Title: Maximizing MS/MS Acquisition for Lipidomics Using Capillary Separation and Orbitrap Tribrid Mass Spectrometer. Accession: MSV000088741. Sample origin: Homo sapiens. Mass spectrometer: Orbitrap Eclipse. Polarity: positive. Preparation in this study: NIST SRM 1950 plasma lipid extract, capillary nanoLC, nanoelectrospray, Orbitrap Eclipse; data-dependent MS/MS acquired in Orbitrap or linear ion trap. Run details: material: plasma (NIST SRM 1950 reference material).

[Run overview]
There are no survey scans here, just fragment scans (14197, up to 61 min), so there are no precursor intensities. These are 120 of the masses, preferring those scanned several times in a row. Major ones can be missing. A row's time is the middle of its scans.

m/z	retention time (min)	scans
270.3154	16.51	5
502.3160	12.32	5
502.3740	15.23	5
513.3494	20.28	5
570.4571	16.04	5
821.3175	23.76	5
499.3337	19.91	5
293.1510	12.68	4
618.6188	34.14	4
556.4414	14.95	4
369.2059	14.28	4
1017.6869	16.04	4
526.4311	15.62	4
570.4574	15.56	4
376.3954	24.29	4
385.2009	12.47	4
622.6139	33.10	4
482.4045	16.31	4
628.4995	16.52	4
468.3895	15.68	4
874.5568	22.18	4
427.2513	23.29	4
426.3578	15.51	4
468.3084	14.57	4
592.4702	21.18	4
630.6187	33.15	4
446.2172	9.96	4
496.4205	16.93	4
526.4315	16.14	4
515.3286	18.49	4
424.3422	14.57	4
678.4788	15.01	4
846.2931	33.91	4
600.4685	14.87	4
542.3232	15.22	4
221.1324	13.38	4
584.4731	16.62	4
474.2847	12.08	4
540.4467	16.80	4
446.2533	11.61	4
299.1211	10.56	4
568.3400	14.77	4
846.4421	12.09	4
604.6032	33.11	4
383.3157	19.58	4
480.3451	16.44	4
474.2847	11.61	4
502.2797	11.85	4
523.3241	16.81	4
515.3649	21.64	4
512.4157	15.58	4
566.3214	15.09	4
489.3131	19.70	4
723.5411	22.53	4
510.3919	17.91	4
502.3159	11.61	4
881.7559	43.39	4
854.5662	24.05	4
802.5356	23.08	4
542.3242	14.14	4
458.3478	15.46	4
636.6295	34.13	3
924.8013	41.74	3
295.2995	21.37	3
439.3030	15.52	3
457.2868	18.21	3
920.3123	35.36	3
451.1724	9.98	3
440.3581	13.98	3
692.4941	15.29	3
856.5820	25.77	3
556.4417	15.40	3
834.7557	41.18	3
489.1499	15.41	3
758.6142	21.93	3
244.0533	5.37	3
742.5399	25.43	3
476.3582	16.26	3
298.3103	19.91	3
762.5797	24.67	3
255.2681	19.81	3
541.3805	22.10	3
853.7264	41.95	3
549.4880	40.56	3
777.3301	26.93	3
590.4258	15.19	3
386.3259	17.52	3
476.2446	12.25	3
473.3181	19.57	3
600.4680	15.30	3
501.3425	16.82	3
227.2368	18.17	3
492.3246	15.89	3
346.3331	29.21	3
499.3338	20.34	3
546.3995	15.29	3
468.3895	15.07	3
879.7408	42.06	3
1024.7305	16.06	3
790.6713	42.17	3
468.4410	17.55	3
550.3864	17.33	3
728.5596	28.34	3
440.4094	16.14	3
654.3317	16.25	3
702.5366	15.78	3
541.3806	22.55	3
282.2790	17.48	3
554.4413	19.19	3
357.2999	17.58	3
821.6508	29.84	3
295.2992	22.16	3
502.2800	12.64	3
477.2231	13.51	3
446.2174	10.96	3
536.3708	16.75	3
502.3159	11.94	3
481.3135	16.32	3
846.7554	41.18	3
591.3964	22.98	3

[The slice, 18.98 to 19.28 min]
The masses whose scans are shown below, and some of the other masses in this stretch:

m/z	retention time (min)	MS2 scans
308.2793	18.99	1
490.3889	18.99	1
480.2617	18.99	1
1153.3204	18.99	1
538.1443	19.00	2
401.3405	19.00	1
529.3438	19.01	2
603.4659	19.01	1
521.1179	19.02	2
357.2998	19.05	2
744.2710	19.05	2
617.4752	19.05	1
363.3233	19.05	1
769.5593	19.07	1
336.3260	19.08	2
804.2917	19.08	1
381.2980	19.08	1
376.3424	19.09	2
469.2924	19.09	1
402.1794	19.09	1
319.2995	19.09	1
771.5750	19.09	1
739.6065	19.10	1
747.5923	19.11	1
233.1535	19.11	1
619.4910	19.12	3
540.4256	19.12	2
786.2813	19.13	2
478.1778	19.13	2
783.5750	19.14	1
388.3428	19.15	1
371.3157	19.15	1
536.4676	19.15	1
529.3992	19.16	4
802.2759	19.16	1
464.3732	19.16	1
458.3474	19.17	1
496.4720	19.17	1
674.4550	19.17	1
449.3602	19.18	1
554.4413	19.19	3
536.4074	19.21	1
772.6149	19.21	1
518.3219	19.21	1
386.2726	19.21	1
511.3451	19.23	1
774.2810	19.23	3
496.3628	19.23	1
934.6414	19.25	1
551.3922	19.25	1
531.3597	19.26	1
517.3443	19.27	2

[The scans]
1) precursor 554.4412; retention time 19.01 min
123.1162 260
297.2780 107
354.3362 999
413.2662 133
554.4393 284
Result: Best ion formula, uncertain: C32H60NO6+.
Peak assignments:
123.1162 C9H15+
297.2780 C19H37O2+
354.3362 C22H44NO2+
554.4393 precursor

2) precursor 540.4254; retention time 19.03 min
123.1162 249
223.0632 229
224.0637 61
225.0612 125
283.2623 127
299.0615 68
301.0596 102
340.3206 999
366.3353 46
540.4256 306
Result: C31H58NO6+; most likely C31H57NO6 as [M+H]+. No structure assigned. Class: Fatty Acyls.
Peak assignments:
123.1162 C9H15+
283.2623 C18H35O2+
340.3206 C21H42NO2+
366.3353 C23H44NO2+
540.4256 precursor
Ranked candidates for C31H57NO6 [M+H]+:
CCCCCCCCCCCCCCCC(=O)OCCN1C(C)(C)CC(OC(=O)CCC(=O)O)CC1(C)C (in silico): 0.22
not listed: 0.78

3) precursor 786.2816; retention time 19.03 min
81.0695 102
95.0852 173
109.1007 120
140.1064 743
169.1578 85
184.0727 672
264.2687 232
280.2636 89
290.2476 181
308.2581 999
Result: Fragments with one fitting formula: 140.1064 C8H14NO+, 109.1007 C8H13+, 95.0852 C7H11+, 81.0695 C6H9+. No formula scored well. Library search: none.

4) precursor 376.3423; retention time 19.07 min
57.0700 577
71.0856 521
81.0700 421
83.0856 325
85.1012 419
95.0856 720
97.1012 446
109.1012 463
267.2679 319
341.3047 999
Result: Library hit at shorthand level: MG 18:0 | C21H42O4 | [M+NH4]+. Compound class: monoacylglycerol.
Peak assignments:
71.0856 C5H11+
81.0700 C6H9+
83.0856 C6H11+
85.1012 C6H13+
95.0856 C7H11+
97.1012 C7H13+
109.1012 C8H13+
267.2679 C18H35O+
341.3047 C21H41O3+ loss of H2O + NH3

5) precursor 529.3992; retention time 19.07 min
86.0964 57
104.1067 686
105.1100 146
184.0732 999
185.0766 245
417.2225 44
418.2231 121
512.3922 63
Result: Fragments with one fitting formula: 104.1067 C5H14NO+, 86.0964 C5H12N+. Often a marker: 104.1067 (choline); isomers are possible. No formula scored well. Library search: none.

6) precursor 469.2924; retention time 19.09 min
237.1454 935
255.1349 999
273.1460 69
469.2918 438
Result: Ranked ion formulas (unconfirmed): C27H42NaO5+ 0.13. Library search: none.

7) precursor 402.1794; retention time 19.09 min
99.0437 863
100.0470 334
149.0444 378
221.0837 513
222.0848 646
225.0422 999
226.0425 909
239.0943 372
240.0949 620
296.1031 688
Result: Fragments with one fitting formula: 149.0444 C5H9O5+, 99.0437 C5H7O2+. No formula scored well. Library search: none.

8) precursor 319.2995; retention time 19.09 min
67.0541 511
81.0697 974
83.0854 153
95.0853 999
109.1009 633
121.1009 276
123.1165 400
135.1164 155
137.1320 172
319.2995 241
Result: The ion is C22H39O+. Class: Fatty Acyls.
Peak assignments:
67.0541 C5H7+
81.0697 C6H9+
83.0854 C6H11+
95.0853 C7H11+
109.1009 C8H13+
121.1009 C9H13+
123.1165 C9H15+
135.1164 C10H15+
137.1320 C10H17+
319.2995 precursor

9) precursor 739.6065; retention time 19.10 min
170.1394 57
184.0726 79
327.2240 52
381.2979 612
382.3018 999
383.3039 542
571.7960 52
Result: Appears at about the same time as scan 4, and the two masses fit one molecule, C21H42O4, as [M+NH4]+ there and [2M+Na]+ here. So this ion is probably C42H84NaO8+.

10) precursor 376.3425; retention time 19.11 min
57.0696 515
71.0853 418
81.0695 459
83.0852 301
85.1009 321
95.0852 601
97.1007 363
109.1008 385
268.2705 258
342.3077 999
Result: The ion is C21H46NO4+. Class: Glycerolipids.
Peak assignments:
57.0696 C4H9+
71.0853 C5H11+
81.0695 C6H9+
83.0852 C6H11+
85.1009 C6H13+
95.0852 C7H11+
97.1007 C7H13+
109.1008 C8H13+

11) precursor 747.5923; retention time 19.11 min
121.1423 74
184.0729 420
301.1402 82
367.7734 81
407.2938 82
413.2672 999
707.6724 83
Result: Ranked ion formulas (unconfirmed): C49H79O5+ 0.26. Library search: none.

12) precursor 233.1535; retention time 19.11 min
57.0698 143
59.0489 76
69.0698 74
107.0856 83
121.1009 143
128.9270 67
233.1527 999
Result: The ion is C15H21O2+.
Peak assignments:
57.0698 C4H9+
59.0489 C3H7O+
69.0698 C5H9+
107.0856 C8H11+
121.1009 C9H13+
233.1527 precursor

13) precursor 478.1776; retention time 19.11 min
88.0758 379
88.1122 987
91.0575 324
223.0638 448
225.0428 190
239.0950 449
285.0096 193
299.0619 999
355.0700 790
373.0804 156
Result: Reads as siloxane background ion.

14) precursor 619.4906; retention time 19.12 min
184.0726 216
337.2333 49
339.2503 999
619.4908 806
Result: Best ion formula, uncertain: C36H68NaO6+.
Peak assignments:
337.2333 C18H34NaO4+
339.2503 C18H36NaO4+
619.4908 precursor

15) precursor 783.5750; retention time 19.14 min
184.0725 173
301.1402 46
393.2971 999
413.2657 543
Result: C46H80NaO8+; most likely C46H80O8 as [M+Na]+. No structure assigned.
Peak assignments:
301.1402 C16H22NaO4+
393.2971 C22H42NaO4+
413.2657 C24H38NaO4+

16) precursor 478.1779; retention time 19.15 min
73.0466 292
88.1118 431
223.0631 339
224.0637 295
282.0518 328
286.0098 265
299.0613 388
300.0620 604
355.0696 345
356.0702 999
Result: Fragments with one fitting formula: 88.1118 C5H14N+. No formula scored well. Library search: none.

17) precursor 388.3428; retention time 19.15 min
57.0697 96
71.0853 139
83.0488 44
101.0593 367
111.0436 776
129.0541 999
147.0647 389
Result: Tentatively Di(2-ethylhexyl) adipate, CCCCC(CC)COC(=O)CCCCC(=O)OCC(CC)CCCC (C22H42O4, [M+NH4]+). Class: Fatty Acyls.
Peak assignments:
57.0697 C4H9+
71.0853 C5H11+
83.0488 C5H7O+
101.0593 C5H9O2+
111.0436 C6H7O2+
129.0541 C6H9O3+
147.0647 C6H11O4+
Ranked candidates for C22H42O4 [M+NH4]+:
Di(2-ethylhexyl) adipate, CCCCC(CC)COC(=O)CCCCC(=O)OCC(CC)CCCC: 0.69
not listed: 0.31

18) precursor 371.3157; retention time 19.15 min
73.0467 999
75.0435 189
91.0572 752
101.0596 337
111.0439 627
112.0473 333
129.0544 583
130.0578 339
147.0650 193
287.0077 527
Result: Tentatively Di(2-ethylhexyl) adipate, CCCCC(CC)COC(=O)CCCCC(=O)OCC(CC)CCCC (C22H42O4, [M+H]+). Much of the strong signal is not assigned to this ion.

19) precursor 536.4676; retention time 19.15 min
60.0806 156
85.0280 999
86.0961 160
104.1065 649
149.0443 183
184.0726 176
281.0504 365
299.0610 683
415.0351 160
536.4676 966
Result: Fragments with one fitting formula: 149.0443 C5H9O5+, 104.1065 C5H14NO+, 86.0961 C5H12N+, 85.0280 C4H5O2+, 60.0806 C3H10N+. Often a marker: 104.1065 (choline), 85.0280 (the acylcarnitine marker); isomers are possible. No formula scored well. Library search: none.

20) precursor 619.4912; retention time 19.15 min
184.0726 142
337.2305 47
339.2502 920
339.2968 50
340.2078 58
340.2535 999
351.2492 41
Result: Best ion formula, uncertain: C36H68NaO6+. This scan alone may not settle the call.
Peak assignments:
339.2502 C18H36NaO4+
351.2492 C19H36NaO4+

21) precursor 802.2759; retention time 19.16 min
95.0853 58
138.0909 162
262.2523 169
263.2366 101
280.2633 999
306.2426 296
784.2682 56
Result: Fragments with one fitting formula: 138.0909 C8H12NO+, 95.0853 C7H11+. No formula scored well. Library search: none.

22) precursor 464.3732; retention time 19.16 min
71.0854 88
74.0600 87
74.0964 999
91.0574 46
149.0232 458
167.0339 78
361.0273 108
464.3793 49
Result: Best ion formula, uncertain: C28H50NO4+.
Peak assignments:
71.0854 C5H11+
74.0600 C3H8NO+
74.0964 C4H12N+
149.0232 C8H5O3+
167.0339 C8H7O4+

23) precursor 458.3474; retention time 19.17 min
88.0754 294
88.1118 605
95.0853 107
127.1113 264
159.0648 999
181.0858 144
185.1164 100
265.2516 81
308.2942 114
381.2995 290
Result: Ranked ion formulas (unconfirmed): C25H48NO6+ 0.79. Assuming C25H48NO6+: fragments: 381.2995 C23H41O4+, 308.2942 C20H38NO+, 265.2516 C18H33O+, 185.1164 C10H17O3+, 181.0858 C10H13O3+, 159.0648 C7H11O4+, 127.1113 C8H15O+, 95.0853 C7H11+, 88.1118 C5H14N+, 88.0754 C4H10NO+. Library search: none.

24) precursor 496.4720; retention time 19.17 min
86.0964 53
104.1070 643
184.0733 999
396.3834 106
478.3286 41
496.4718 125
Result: Fragments with one fitting formula: 104.1070 C5H14NO+, 86.0964 C5H12N+. Often a marker: 104.1070 (choline); isomers are possible. No formula scored well. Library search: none.

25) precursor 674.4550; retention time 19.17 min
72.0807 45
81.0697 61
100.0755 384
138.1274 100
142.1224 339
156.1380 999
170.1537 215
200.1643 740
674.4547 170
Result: Ranked ion formulas (unconfirmed): C39H65NO6P+ 0.69. Assuming C39H65NO6P+: assigned product ions: 200.1643 C11H22NO2+, 170.1537 C10H20NO+, 156.1380 C9H18NO+, 142.1224 C8H16NO+, 138.1274 C9H16N+, 100.0755 C5H10NO+, 81.0697 C6H9+, 72.0807 C4H10N+. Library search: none.

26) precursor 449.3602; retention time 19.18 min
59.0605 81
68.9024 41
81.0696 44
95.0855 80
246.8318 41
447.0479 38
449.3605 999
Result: The ion is C26H50NaO4+. Another ion of the same compound would help confirm this.

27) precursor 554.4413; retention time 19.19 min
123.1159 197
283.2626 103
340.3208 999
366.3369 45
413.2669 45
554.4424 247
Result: The ion is C32H60NO6+. Class: Fatty Acyls. This scan alone may not settle the call.
Peak assignments:
123.1159 C9H15+
283.2626 C18H35O2+
340.3208 C21H42NO2+
366.3369 C23H44NO2+
554.4424 precursor

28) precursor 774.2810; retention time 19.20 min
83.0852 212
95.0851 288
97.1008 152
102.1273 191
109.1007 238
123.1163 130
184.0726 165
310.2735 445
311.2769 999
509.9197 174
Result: Fragments with one fitting formula: 123.1163 C9H15+, 109.1007 C8H13+, 102.1273 C6H16N+, 97.1008 C7H13+, 95.0851 C7H11+, 83.0852 C6H11+. No formula scored well. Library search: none.

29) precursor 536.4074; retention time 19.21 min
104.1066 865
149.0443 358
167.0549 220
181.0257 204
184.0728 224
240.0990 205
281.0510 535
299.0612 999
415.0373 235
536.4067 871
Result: Fragments with one fitting formula: 149.0443 C5H9O5+, 104.1066 C5H14NO+. Often a marker: 104.1066 (choline); isomers are possible. No formula scored well. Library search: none.

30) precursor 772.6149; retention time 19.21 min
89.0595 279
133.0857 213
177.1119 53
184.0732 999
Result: Fragments with one fitting formula: 133.0857 C6H13O3+, 89.0595 C4H9O2+. Often a marker: 133.0857 (polyethylene glycol unit), 89.0595 (polyethylene glycol unit); isomers are possible. No formula scored well. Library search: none.

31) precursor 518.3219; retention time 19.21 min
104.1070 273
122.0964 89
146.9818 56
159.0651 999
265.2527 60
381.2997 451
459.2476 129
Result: Likely the lipid LPC 16:0 (C24H50NO7P, [M+Na]+).
Peak assignments:
104.1070 C5H14NO+
122.0964 C8H12N+
146.9818 C2H5NaO4P+
159.0651 C7H11O4+
265.2527 C18H33O+
381.2997 C23H41O4+
459.2476 C21H41NaO7P+ loss of C3H9N

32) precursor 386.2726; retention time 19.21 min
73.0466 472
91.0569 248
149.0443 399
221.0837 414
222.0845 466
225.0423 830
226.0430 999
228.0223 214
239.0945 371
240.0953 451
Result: Fragments with one fitting formula: 149.0443 C5H9O5+. No formula scored well. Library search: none.

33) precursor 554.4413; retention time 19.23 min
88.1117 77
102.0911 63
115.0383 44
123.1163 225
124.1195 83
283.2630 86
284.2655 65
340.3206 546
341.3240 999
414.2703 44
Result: The ion is C32H60NO6+.

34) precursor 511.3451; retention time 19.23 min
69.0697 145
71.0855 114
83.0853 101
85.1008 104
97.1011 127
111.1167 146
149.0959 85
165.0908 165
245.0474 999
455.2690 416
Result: C29H51O5S+; most likely C29H50O5S as [M+H]+. No structure assigned. Class: Prenol lipids.
Peak assignments:
69.0697 C5H9+
71.0855 C5H11+
83.0853 C6H11+
85.1008 C6H13+
97.1011 C7H13+
111.1167 C8H15+
149.0959 C10H13O+
165.0908 C10H13O2+
245.0474 C10H13O5S+
Ranked candidates for C29H50O5S [M+H]+:
Cc1c(C)c2c(c(C)c1OS(=O)(=O)O)CCC(C)(CCCC(C)CCCC(C)CCCC(C)C)O2 (in silico): 0.19
not listed: 0.81

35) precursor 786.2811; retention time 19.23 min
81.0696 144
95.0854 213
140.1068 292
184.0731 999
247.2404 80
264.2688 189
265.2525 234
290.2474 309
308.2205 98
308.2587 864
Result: Fragments with one fitting formula: 140.1068 C8H14NO+, 95.0854 C7H11+, 81.0696 C6H9+. No formula scored well. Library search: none.

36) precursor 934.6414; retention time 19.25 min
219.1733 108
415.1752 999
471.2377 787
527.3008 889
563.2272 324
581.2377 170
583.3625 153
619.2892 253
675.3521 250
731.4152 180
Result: Best ion formula, uncertain: C56H88NO10+.
Peak assignments:
219.1733 C15H23O+
415.1752 C23H27O7+
471.2377 C27H35O7+
581.2377 C32H37O10+
583.3625 C35H51O7+

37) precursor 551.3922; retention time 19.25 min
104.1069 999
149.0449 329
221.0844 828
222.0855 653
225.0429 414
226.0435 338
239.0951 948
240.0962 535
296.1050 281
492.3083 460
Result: Fragments with one fitting formula: 104.1069 C5H14NO+. Often a marker: 104.1069 (choline); isomers are possible. No formula scored well. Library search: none.

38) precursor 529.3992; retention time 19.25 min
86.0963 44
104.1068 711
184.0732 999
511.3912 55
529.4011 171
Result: Fragments with one fitting formula: 104.1068 C5H14NO+. Often a marker: 104.1068 (choline); isomers are possible. Ranked ion formulas (unconfirmed): C25H58N2O7P+ 0.17. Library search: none.

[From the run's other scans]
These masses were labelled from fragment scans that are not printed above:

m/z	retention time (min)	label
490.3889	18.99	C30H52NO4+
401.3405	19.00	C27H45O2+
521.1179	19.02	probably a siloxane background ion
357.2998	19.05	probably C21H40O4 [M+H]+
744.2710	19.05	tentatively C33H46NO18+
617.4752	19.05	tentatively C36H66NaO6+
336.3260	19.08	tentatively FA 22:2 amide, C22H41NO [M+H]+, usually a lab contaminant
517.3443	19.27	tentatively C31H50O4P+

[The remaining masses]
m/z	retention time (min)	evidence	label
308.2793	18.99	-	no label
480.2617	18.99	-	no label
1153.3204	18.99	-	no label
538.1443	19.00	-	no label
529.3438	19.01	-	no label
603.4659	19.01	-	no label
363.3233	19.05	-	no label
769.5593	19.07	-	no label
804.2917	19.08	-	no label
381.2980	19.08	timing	probably [M+Na]+ of the molecule that gives 376.3424 (putatively MG 18:0)
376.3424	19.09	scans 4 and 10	putatively MG 18:0, C21H42O4 [M+NH4]+
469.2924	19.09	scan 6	no label
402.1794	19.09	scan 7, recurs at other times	no label (perhaps background, or a peak's tail)
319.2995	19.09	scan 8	C22H39O+
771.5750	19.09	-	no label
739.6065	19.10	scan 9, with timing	probably [2M+Na]+ of the molecule that gives 376.3424 (putatively MG 18:0)
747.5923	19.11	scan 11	no label
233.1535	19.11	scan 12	C15H21O2+
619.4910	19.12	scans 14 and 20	tentatively C36H68NaO6+
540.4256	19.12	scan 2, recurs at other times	probably C31H57NO6 [M+H]+ (perhaps background, or a peak's tail)
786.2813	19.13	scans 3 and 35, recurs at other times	no label (perhaps background, or a peak's tail)
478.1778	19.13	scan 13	probably a siloxane background ion
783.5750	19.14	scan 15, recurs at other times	probably C46H80O8 [M+Na]+ (perhaps background, or a peak's tail)
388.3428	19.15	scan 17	tentatively Di(2-ethylhexyl) adipate, C22H42O4 [M+NH4]+, usually a lab contaminant
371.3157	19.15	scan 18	tentatively Di(2-ethylhexyl) adipate, C22H42O4 [M+H]+ (the spectrum may be mixed), usually a lab contaminant
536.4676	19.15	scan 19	no label
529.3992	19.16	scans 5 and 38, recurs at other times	no label (perhaps background, or a peak's tail)
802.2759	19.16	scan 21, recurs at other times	no label (perhaps background, or a peak's tail)
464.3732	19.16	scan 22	tentatively C28H50NO4+
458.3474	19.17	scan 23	no label
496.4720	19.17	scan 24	no label
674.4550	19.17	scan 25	no label
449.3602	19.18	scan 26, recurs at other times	probably C26H50NaO4+ (perhaps background, or a peak's tail)
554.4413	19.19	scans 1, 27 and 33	tentatively C32H60NO6+
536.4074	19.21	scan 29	no label
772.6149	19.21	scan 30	no label
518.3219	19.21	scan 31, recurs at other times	likely LPC 16:0, C24H50NO7P [M+Na]+ (perhaps background, or a peak's tail)
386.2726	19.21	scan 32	no label
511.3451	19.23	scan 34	probably C29H50O5S [M+H]+
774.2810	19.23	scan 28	no label
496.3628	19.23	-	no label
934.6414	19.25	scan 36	tentatively C56H88NO10+
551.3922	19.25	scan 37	no label
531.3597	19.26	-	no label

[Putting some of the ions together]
- At 19.09 min, 3 masses probably come from one molecule, putatively MG 18:0 (C21H42O4): 376.3424 [M+NH4]+, 381.2980 [M+Na]+ and 739.6065 [2M+Na]+.